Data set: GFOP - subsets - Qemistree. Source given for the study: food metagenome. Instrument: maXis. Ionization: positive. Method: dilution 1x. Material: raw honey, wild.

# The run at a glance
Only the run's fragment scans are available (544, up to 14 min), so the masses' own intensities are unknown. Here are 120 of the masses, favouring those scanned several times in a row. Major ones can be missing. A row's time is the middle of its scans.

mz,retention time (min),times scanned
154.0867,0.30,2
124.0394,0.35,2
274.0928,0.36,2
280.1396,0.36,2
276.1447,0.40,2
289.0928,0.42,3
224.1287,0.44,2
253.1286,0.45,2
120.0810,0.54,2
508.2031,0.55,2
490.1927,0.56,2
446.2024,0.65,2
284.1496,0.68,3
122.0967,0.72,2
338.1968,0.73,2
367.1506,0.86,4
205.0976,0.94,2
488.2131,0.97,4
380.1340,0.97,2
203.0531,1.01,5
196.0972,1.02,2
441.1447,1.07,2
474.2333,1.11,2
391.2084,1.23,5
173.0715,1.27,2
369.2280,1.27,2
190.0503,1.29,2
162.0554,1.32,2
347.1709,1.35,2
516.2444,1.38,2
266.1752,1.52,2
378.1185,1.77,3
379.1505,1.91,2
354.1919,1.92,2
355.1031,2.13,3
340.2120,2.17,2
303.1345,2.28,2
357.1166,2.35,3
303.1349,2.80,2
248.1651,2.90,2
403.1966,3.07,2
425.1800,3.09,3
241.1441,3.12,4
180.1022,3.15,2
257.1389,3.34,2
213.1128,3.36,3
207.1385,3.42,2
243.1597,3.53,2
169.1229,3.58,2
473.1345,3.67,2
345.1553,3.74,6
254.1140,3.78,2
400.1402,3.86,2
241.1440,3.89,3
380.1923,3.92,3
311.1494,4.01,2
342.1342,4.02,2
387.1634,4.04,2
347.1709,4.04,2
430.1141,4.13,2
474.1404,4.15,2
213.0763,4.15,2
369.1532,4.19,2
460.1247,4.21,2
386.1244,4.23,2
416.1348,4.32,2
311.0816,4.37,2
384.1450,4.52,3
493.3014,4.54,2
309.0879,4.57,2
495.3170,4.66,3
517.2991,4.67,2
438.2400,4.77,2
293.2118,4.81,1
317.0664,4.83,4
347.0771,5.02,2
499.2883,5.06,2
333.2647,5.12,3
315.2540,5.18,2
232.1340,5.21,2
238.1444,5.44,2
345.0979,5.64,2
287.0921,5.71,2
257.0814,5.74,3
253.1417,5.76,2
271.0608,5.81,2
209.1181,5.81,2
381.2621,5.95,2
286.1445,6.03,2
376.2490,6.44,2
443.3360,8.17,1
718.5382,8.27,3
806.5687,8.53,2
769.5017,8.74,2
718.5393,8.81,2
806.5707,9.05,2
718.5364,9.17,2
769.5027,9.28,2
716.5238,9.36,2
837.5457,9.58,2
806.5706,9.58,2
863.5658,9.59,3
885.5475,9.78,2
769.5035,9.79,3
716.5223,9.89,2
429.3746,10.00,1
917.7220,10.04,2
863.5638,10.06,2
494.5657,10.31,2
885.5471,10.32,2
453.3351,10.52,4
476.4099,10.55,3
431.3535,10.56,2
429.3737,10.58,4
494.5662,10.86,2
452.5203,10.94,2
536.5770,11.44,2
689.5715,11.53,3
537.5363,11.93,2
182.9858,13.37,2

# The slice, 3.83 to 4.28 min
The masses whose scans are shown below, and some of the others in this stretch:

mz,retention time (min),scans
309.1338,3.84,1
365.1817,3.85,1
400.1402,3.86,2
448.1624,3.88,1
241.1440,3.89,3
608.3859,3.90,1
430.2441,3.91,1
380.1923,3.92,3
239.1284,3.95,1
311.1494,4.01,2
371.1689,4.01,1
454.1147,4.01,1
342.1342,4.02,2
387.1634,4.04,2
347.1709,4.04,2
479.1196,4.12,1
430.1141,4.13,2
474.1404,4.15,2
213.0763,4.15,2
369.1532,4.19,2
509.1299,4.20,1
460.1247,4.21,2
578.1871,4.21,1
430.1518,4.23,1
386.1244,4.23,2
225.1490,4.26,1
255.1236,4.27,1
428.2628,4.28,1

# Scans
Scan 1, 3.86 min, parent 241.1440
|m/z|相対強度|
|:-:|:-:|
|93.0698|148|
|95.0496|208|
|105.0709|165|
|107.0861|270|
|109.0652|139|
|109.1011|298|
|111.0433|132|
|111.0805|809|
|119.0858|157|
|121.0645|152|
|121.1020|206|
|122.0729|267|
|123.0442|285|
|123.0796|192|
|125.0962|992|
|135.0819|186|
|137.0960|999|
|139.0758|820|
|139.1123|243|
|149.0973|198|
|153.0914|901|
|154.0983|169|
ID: The ion is C13H21O4+. Confidence 1.00.
Assigned peaks:
- 93.0698 C7H9+
- 95.0496 C6H7O+
- 105.0709 C8H9+
- 107.0861 C8H11+
- 109.0652 C7H9O+
- 109.1011 C8H13+
- 111.0433 C6H7O2+
- 111.0805 C7H11O+
- 119.0858 C9H11+
- 121.0645 C8H9O+
- 121.1020 C9H13+
- 122.0729 C8H10O+•
- 123.0442 C7H7O2+
- 125.0962 C8H13O+
- 137.0960 C9H13O+
- 139.0758 C8H11O2+
- 139.1123 C9H15O+
- 149.0973 C10H13O+
- 153.0914 C9H13O2+

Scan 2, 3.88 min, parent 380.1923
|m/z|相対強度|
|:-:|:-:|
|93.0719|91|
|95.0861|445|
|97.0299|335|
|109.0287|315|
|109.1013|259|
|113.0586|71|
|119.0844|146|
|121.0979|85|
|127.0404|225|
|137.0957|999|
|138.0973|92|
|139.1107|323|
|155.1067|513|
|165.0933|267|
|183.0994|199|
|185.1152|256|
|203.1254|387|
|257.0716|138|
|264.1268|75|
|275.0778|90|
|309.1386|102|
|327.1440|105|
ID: Tentative composition C16H30NO9+. This spectrum alone may not be enough to confirm it. Confidence 0.57.
Assigned peaks:
- 95.0861 C7H11+
- 109.0287 C6H5O2+
- 109.1013 C8H13+
- 137.0957 C9H13O+
- 155.1067 C9H15O2+
- 327.1440 C16H23O7+

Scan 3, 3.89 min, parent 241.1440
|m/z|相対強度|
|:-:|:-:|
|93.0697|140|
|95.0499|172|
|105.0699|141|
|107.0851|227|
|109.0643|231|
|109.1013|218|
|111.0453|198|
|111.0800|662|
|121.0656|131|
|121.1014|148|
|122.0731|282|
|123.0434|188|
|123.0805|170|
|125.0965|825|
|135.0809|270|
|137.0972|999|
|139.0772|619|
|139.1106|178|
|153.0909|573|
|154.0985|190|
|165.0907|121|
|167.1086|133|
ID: Likely formula C13H20O4 ([M+H]+, ion C13H21O4+). Confidence 0.96.
Assigned peaks:
- 93.0697 C7H9+
- 95.0499 C6H7O+
- 105.0699 C8H9+
- 107.0851 C8H11+
- 109.0643 C7H9O+
- 109.1013 C8H13+
- 111.0800 C7H11O+
- 121.0656 C8H9O+
- 121.1014 C9H13+
- 122.0731 C8H10O+•
- 123.0434 C7H7O2+
- 123.0805 C8H11O+
- 125.0965 C8H13O+
- 135.0809 C9H11O+
- 137.0972 C9H13O+
- 153.0909 C9H13O2+
- 165.0907 C10H13O2+

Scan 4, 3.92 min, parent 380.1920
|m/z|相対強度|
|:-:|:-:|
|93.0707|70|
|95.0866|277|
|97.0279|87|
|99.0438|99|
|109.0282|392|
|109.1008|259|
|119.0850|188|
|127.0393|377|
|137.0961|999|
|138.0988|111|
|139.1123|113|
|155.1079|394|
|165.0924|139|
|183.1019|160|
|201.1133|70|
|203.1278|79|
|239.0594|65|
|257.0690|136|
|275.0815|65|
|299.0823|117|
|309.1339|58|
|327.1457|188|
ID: Likely formula C16H26O9 ([M+NH4]+, ion C16H30NO9+). Confidence 0.98.
Assigned peaks:
- 93.0707 C7H9+
- 95.0866 C7H11+
- 97.0279 C5H5O2+
- 99.0438 C5H7O2+
- 109.0282 C6H5O2+
- 109.1008 C8H13+
- 119.0850 C9H11+
- 127.0393 C6H7O3+
- 137.0961 C9H13O+
- 139.1123 C9H15O+
- 155.1079 C9H15O2+
- 183.1019 C10H15O3+
- 201.1133 C10H17O4+
- 203.1278 C10H19O4+
- 309.1339 C16H21O6+

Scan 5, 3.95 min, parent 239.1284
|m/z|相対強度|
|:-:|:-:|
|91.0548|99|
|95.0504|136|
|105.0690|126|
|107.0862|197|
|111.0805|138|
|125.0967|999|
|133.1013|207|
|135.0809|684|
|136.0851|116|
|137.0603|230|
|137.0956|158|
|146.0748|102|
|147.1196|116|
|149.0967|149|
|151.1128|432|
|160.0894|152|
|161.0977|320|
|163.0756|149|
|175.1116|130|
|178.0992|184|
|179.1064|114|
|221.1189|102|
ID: Likely formula C13H18O4 ([M+H]+, ion C13H19O4+). Confidence 0.91.
Assigned peaks:
- 91.0548 C7H7+
- 107.0862 C8H11+
- 111.0805 C7H11O+
- 125.0967 C8H13O+
- 133.1013 C10H13+
- 135.0809 C9H11O+
- 137.0603 C8H9O2+
- 137.0956 C9H13O+
- 149.0967 C10H13O+
- 151.1128 C10H15O+
- 160.0894 C11H12O+•
- 163.0756 C10H11O2+
- 175.1116 C12H15O+
- 178.0992 C11H14O2+•
- 179.1064 C11H15O2+

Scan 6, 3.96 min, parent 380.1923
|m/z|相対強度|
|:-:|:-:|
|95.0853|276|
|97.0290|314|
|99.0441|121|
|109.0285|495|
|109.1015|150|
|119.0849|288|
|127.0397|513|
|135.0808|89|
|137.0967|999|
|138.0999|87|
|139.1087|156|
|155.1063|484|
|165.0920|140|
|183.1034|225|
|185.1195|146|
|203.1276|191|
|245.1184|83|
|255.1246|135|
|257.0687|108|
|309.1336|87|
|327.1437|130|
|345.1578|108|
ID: Likely formula C16H26O9 ([M+NH4]+, ion C16H30NO9+). Confidence 0.97.
Assigned peaks:
- 95.0853 C7H11+
- 97.0290 C5H5O2+
- 99.0441 C5H7O2+
- 109.0285 C6H5O2+
- 109.1015 C8H13+
- 119.0849 C9H11+
- 127.0397 C6H7O3+
- 135.0808 C9H11O+
- 137.0967 C9H13O+
- 155.1063 C9H15O2+
- 165.0920 C10H13O2+
- 185.1195 C13H15N+•
- 203.1276 C10H19O4+
- 245.1184 C15H17O3+
- 309.1336 C16H21O6+
- 327.1437 C16H23O7+

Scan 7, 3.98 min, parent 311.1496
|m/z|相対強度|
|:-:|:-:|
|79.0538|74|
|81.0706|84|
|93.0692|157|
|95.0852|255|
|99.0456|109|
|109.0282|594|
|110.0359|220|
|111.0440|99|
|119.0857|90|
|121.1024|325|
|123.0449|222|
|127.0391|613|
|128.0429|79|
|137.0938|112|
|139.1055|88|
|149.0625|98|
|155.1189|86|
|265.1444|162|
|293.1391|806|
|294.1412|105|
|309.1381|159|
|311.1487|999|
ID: Likely formula C16H22O6 ([M+H]+, ion C16H23O6+). Confidence 0.82.
Assigned peaks:
- 79.0538 C6H7+
- 81.0706 C6H9+
- 93.0692 C7H9+
- 95.0852 C7H11+
- 109.0282 C6H5O2+
- 110.0359 C6H6O2+•
- 111.0440 C6H7O2+
- 119.0857 C9H11+
- 121.1024 C9H13+
- 123.0449 C7H7O2+
- 127.0391 C6H7O3+
- 265.1444 C15H21O4+
- 293.1391 C16H21O5+
- 311.1487 precursor

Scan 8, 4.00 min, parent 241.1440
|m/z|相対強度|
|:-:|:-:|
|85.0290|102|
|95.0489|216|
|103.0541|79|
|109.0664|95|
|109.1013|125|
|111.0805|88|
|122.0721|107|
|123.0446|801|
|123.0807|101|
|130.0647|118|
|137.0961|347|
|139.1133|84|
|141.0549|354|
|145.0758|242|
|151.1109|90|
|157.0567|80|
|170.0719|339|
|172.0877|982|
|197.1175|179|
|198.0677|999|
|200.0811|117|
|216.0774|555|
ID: Tentative composition C13H21O4+. Confidence 0.52.
Assigned peaks:
- 85.0290 C4H5O2+
- 95.0489 C6H7O+
- 103.0541 C8H7+
- 109.1013 C8H13+
- 111.0805 C7H11O+
- 122.0721 C8H10O+•
- 123.0446 C7H7O2+
- 123.0807 C8H11O+
- 137.0961 C9H13O+
- 141.0549 C7H9O3+
- 172.0877 C12H12O+•
- 197.1175 C11H17O3+

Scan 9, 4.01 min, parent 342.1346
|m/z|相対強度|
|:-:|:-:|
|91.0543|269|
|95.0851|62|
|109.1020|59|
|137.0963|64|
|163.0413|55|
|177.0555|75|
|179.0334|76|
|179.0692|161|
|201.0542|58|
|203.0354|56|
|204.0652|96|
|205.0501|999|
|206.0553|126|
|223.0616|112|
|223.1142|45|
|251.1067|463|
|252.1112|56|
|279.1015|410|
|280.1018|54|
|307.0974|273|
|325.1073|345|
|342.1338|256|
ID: The ion is C19H20NO5+. Confidence 0.98.
Assigned peaks:
- 91.0543 C7H7+
- 95.0851 C7H11+
- 109.1020 C8H13+
- 137.0963 C9H13O+
- 177.0555 C10H9O3+
- 179.0334 C9H7O4+
- 201.0542 C12H9O3+
- 204.0652 C11H10NO3+
- 205.0501 C11H9O4+
- 251.1067 C17H15O2+
- 279.1015 C18H15O3+
- 307.0974 C19H15O4+
- 325.1073 C19H17O5+
- 342.1338 precursor

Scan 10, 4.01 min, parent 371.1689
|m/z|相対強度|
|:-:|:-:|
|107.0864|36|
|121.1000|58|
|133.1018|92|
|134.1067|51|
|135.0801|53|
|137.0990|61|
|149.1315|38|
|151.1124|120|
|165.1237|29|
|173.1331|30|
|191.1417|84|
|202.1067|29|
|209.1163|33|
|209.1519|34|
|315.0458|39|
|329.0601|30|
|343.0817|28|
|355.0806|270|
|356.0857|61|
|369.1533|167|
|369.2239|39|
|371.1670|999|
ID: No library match. Formula: undetermined. Mass differences fit C6H10O5 to 209.1163. By mass alone: 173.1331 C13H17+, 165.1237 C6H17N2O3+, 151.1124 C10H15O+, 133.1018 C10H13+.

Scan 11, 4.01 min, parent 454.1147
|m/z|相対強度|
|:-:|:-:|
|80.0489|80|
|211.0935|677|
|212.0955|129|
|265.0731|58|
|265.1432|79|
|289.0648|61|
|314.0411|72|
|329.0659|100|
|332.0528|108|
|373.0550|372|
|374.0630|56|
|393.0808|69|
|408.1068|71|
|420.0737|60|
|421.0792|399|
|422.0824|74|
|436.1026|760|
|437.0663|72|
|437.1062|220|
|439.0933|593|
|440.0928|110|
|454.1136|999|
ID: Tentative composition C21H20ClF3N3O3+.

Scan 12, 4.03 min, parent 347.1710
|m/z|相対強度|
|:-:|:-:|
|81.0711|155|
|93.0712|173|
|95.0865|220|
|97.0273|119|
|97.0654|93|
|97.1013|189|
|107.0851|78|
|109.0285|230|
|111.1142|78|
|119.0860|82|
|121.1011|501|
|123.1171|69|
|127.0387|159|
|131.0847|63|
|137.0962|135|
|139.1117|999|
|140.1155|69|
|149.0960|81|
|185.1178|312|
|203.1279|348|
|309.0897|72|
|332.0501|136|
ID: The ion is C16H27O8+. Confidence 0.99.
Assigned peaks:
- 95.0865 C7H11+
- 97.0654 C6H9O+
- 97.1013 C7H13+
- 107.0851 C8H11+
- 109.0285 C6H5O2+
- 119.0860 C9H11+
- 121.1011 C9H13+
- 123.1171 C9H15+
- 127.0387 C6H7O3+
- 137.0962 C9H13O+
- 139.1117 C9H15O+
- 149.0960 C10H13O+
- 185.1178 C10H17O3+
- 203.1279 C10H19O4+

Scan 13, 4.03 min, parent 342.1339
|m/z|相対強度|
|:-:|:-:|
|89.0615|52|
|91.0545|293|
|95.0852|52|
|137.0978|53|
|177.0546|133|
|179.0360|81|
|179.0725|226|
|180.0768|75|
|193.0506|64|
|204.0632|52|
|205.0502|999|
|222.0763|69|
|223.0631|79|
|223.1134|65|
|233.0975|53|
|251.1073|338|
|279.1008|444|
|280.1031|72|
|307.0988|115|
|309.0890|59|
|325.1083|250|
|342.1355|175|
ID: Likely formula C19H19NO5 ([M+H]+, ion C19H20NO5+). Confidence 0.84.
Possible structures for C19H19NO5 [M+H]+ (probability):
- O=C1c2c(cc(O)c(C3CCCN3)c2O)OC(c2ccccc2)C1O (in silico) (11%)
- O=C1c2c(O)cc(O)c(C3CCCN3)c2OC(c2ccccc2)C1O (in silico) (7%)
- none of these (82%)
Assigned peaks:
- 91.0545 C7H7+
- 95.0852 C7H11+
- 177.0546 C10H9O3+
- 179.0725 C13H9N+•
- 193.0506 C10H9O4+
- 205.0502 C11H9O4+
- 222.0763 C11H12NO4+
- 233.0975 C17H13O+
- 251.1073 C17H15O2+
- 325.1083 C19H17O5+
- 342.1355 precursor

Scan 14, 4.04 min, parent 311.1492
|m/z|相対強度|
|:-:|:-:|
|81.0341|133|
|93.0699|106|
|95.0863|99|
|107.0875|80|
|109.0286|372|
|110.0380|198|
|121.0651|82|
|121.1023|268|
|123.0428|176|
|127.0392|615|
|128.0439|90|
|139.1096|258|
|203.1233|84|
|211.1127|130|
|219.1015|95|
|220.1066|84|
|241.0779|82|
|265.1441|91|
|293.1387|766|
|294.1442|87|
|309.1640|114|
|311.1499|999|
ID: Likely formula C16H22O6 ([M+H]+, ion C16H23O6+). Confidence 0.81.
Assigned peaks:
- 81.0341 C5H5O+
- 93.0699 C7H9+
- 95.0863 C7H11+
- 109.0286 C6H5O2+
- 121.0651 C8H9O+
- 121.1023 C9H13+
- 127.0392 C6H7O3+
- 211.1127 C15H15O+
- 219.1015 C13H15O3+
- 265.1441 C15H21O4+
- 293.1387 C16H21O5+
- 311.1499 precursor

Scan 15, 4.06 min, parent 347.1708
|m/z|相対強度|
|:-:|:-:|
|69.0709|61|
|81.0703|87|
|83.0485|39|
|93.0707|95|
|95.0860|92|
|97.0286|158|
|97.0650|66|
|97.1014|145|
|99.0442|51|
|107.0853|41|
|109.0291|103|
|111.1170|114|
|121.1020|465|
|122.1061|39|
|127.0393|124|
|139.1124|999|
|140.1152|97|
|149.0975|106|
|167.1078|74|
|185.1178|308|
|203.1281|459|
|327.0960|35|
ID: The ion is C16H27O8+. Confidence 0.99.
Assigned peaks:
- 69.0709 C5H9+
- 81.0703 C6H9+
- 93.0707 C7H9+
- 95.0860 C7H11+
- 97.0286 C5H5O2+
- 97.0650 C6H9O+
- 97.1014 C7H13+
- 99.0442 C5H7O2+
- 107.0853 C8H11+
- 109.0291 C6H5O2+
- 111.1170 C8H15+
- 121.1020 C9H13+
- 127.0393 C6H7O3+
- 139.1124 C9H15O+
- 167.1078 C10H15O2+
- 185.1178 C10H17O3+
- 203.1281 C10H19O4+

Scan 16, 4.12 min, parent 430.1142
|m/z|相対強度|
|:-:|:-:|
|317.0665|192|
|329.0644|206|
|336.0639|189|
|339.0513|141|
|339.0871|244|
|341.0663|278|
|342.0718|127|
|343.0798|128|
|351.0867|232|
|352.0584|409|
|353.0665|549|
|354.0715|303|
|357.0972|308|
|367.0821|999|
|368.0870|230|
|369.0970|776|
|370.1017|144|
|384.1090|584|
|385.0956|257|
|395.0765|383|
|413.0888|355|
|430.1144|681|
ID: Likely formula C21H19NO9 ([M+H]+, ion C21H20NO9+). Confidence 0.99. Class: Flavonoids.
Possible structures for C21H19NO9 [M+H]+ (probability):
- COc1c(O)c(C2CCC(C(=O)O)N2)c2oc(-c3ccc(O)cc3)c(O)c(=O)c2c1O (in silico) (7%)
- COc1c(-c2ccc(O)c(O)c2)oc2cc(O)c(C3CCC(C(=O)O)N3)c(O)c2c1=O (in silico) (3%)
- none of these (90%)
Assigned peaks:
- 317.0665 C16H13O7+
- 336.0639 C19H12O6+•
- 339.0513 C18H11O7+
- 339.0871 C19H15O6+
- 341.0663 C18H13O7+
- 351.0867 C20H15O6+
- 352.0584 C19H12O7+•
- 353.0665 C19H13O7+
- 357.0972 C19H17O7+
- 367.0821 C20H15O7+
- 369.0970 C20H17O7+
- 384.1090 C20H18NO7+
- 395.0765 C21H15O8+
- 413.0888 C21H17O9+
- 430.1144 precursor

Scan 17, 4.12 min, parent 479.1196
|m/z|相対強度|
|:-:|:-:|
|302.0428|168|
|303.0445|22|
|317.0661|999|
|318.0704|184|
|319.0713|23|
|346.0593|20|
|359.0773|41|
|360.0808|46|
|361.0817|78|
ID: The ion is C22H23O12+. Confidence 1.00. Class: Flavonoids.
Assigned peaks:
- 302.0428 C15H10O7+•
- 317.0661 C16H13O7+
- 359.0773 C18H15O8+

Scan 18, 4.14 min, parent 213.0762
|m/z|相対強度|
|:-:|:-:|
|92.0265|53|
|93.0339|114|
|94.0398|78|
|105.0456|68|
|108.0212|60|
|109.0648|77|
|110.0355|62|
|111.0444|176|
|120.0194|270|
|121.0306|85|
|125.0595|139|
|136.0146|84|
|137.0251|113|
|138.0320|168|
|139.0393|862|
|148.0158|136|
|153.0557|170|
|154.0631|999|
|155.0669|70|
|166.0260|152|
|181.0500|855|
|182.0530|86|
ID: [M+H]+ of C10H12O5; a weak lead is Methyl syringate, COC(=O)c1cc(OC)c(O)c(OC)c1 or something close to it. Confidence 0.51. Class: Benzene and substituted derivatives.
Possible structures for C10H12O5 [M+H]+ (probability):
- Methyl syringate, COC(=O)c1cc(OC)c(O)c(OC)c1 (42%)
- COC(=O)c1cc(O)c(OC)c(OC)c1 (19%)
- none of these (39%)
Assigned peaks:
- 93.0339 C6H5O+
- 109.0648 C7H9O+
- 111.0444 C6H7O2+
- 125.0595 C7H9O2+
- 138.0320 C7H6O3+•
- 139.0393 C7H7O3+
- 153.0557 C8H9O3+
- 154.0631 C8H10O3+•
- 166.0260 C8H6O4+•
- 181.0500 C9H9O4+

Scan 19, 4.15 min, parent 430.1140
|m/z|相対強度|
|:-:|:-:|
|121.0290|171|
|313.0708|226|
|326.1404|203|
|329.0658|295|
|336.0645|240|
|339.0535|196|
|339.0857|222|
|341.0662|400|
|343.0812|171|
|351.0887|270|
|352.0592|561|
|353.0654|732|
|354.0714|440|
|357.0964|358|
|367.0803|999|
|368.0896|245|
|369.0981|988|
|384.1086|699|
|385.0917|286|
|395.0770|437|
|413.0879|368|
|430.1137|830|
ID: Likely formula C21H19NO9 ([M+H]+, ion C21H20NO9+). Confidence 0.98.
Possible structures for C21H19NO9 [M+H]+ (probability):
- COc1c(O)c(C2CCC(C(=O)O)N2)c2oc(-c3ccc(O)cc3)c(O)c(=O)c2c1O (in silico) (7%)
- COc1c(-c2ccc(O)c(O)c2)oc2cc(O)c(C3CCC(C(=O)O)N3)c(O)c2c1=O (in silico) (3%)
- none of these (90%)
Assigned peaks:
- 121.0290 C7H5O2+
- 313.0708 C17H13O6+
- 329.0658 C17H13O7+
- 336.0645 C19H12O6+•
- 341.0662 C18H13O7+
- 343.0812 C18H15O7+
- 352.0592 C19H12O7+•
- 353.0654 C19H13O7+
- 357.0964 C19H17O7+
- 368.0896 C20H16O7+•
- 369.0981 C20H17O7+
- 384.1086 C20H18NO7+
- 385.0917 C20H17O8+
- 395.0770 C21H15O8+
- 413.0879 C21H17O9+
- 430.1137 precursor

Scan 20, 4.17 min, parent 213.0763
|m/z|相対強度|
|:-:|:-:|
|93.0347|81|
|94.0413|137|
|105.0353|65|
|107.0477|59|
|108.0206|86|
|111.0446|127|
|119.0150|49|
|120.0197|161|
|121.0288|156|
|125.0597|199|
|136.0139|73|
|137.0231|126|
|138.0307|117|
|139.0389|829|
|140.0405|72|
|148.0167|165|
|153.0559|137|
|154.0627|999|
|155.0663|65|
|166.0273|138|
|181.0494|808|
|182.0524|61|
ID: [M+H]+ of C10H12O5; a weak lead is Methyl syringate, COC(=O)c1cc(OC)c(O)c(OC)c1 or something close to it. Confidence 0.51.
Possible structures for C10H12O5 [M+H]+ (probability):
- Methyl syringate, COC(=O)c1cc(OC)c(O)c(OC)c1 (42%)
- COC(=O)c1cc(O)c(OC)c(OC)c1 (19%)
- none of these (39%)
Assigned peaks:
- 94.0413 C6H6O+•
- 111.0446 C6H7O2+
- 121.0288 C7H5O2+
- 125.0597 C7H9O2+
- 137.0231 C7H5O3+
- 138.0307 C7H6O3+•
- 139.0389 C7H7O3+
- 153.0559 C8H9O3+
- 154.0627 C8H10O3+•
- 166.0273 C8H6O4+•
- 181.0494 C9H9O4+

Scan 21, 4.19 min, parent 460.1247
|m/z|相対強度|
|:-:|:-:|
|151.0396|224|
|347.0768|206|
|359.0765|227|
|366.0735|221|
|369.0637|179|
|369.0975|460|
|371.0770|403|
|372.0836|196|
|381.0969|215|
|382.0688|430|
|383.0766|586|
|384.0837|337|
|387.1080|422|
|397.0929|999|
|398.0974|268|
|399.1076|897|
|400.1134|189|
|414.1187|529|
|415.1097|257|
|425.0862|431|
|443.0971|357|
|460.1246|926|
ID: The ion is C22H22NO10+. Confidence 0.99.
Assigned peaks:
- 151.0396 C8H7O3+
- 347.0768 C17H15O8+
- 359.0765 C18H15O8+
- 366.0735 C20H14O7+•
- 369.0975 C20H17O7+
- 371.0770 C19H15O8+
- 372.0836 C19H16O8+•
- 381.0969 C21H17O7+
- 382.0688 C20H14O8+•
- 383.0766 C20H15O8+
- 384.0837 C20H16O8+•
- 387.1080 C20H19O8+
- 397.0929 C21H17O8+
- 399.1076 C21H19O8+
- 414.1187 C21H20NO8+
- 425.0862 C22H17O9+
- 443.0971 C22H19O10+
- 460.1246 precursor

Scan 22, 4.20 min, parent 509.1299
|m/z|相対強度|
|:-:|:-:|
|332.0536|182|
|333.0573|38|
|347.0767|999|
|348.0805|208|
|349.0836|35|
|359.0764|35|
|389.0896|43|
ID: Likely formula C23H24O13 ([M+H]+, ion C23H25O13+). Confidence 0.98.
Assigned peaks:
- 332.0536 C16H12O8+•
- 347.0767 C17H15O8+

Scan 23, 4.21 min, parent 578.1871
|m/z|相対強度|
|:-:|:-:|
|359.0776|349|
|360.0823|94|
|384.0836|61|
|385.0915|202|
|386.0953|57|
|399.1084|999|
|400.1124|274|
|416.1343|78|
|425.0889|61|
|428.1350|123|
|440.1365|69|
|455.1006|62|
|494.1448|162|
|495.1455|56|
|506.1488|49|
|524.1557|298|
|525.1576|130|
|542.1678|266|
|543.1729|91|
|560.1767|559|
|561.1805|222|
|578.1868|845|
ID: Best formula C27H22F3N9O3 as [M+H]+; not identified further.
Assigned peaks:
- 416.1343 C20H17F3N5O2+
- 440.1365 C25H14N9+
- 455.1006 C22H12FN8O3+
- 494.1448 C25H19F3N5O3+
- 506.1488 C23H18F2N9O3+
- 524.1557 C27H17F3N9+
- 542.1678 C27H19F3N9O+
- 560.1767 C27H21F3N9O2+
- 578.1868 precursor

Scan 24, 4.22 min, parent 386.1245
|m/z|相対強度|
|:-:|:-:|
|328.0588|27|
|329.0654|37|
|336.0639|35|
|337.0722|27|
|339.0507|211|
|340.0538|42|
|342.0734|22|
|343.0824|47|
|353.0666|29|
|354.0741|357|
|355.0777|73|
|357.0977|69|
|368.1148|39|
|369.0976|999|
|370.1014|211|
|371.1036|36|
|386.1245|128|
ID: The ion is C20H20NO7+. Confidence 0.97.
Assigned peaks:
- 343.0824 C18H15O7+
- 354.0741 C19H14O7+•
- 357.0977 C19H17O7+
- 369.0976 C20H17O7+
- 386.1245 precursor

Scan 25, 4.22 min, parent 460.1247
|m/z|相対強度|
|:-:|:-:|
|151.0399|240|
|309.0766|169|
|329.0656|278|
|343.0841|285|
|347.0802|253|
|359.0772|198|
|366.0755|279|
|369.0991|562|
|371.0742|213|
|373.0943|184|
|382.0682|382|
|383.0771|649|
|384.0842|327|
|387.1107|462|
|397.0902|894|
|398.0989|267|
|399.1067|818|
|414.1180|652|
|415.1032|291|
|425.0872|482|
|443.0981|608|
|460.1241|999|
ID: Likely formula C22H21NO10 ([M+H]+, ion C22H22NO10+). Confidence 0.91.
Assigned peaks:
- 151.0399 C8H7O3+
- 309.0766 C18H13O5+
- 329.0656 C17H13O7+
- 343.0841 C21H13NO4+•
- 347.0802 C20H13NO5+•
- 359.0772 C18H15O8+
- 382.0682 C20H14O8+•
- 383.0771 C20H15O8+
- 384.0842 C20H16O8+•
- 414.1180 C21H20NO8+
- 415.1032 C21H19O9+
- 425.0872 C22H17O9+
- 443.0981 C22H19O10+
- 460.1241 precursor

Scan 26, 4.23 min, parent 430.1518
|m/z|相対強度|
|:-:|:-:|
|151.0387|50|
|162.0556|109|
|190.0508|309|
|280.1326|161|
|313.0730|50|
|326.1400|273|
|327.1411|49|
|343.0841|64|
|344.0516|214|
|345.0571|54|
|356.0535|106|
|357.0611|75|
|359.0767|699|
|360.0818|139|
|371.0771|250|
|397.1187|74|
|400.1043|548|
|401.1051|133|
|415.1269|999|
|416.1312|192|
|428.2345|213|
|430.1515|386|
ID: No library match. Formula candidates: C22H24NO8+ 0.18. Mass differences fit C3H9N to 371.0771.

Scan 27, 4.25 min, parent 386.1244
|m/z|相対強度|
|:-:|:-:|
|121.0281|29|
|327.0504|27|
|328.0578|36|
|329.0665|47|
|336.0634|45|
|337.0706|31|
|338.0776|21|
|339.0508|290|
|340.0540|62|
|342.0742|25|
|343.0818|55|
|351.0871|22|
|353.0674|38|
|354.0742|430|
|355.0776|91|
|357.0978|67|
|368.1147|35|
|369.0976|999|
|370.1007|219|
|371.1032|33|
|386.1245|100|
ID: The ion is C20H20NO7+. Confidence 0.97.
Assigned peaks:
- 329.0665 C17H13O7+
- 343.0818 C18H15O7+
- 354.0742 C19H14O7+•
- 357.0978 C19H17O7+
- 369.0976 C20H17O7+
- 386.1245 precursor

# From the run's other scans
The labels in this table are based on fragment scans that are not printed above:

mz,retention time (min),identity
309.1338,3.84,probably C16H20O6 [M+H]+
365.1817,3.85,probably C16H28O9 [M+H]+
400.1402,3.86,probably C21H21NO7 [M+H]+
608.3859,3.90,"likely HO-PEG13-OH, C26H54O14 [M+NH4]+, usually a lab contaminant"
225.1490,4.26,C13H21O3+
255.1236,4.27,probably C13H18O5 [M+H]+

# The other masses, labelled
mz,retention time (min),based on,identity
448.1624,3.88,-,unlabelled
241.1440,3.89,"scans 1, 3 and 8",probably C13H20O4 [M+H]+
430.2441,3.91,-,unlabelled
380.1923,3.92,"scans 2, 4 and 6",probably C16H26O9 [M+NH4]+
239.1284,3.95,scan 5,probably C13H18O4 [M+H]+
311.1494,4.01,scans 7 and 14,probably C16H22O6 [M+H]+
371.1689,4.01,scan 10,unlabelled
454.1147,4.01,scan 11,tentatively C21H20ClF3N3O3+
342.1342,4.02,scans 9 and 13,probably C19H19NO5 [M+H]+
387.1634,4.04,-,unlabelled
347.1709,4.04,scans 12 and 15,C16H27O8+
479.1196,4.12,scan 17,C22H23O12+
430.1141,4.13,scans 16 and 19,probably C21H19NO9 [M+H]+
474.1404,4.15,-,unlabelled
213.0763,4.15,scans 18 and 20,"tentatively Methyl syringate or an isomer, C10H12O5 [M+H]+"
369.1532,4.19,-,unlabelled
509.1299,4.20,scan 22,probably C23H24O13 [M+H]+
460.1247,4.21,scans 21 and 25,probably C22H21NO10 [M+H]+
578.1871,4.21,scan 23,probably C27H22F3N9O3 [M+H]+
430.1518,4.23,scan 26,unlabelled
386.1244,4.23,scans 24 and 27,C20H20NO7+
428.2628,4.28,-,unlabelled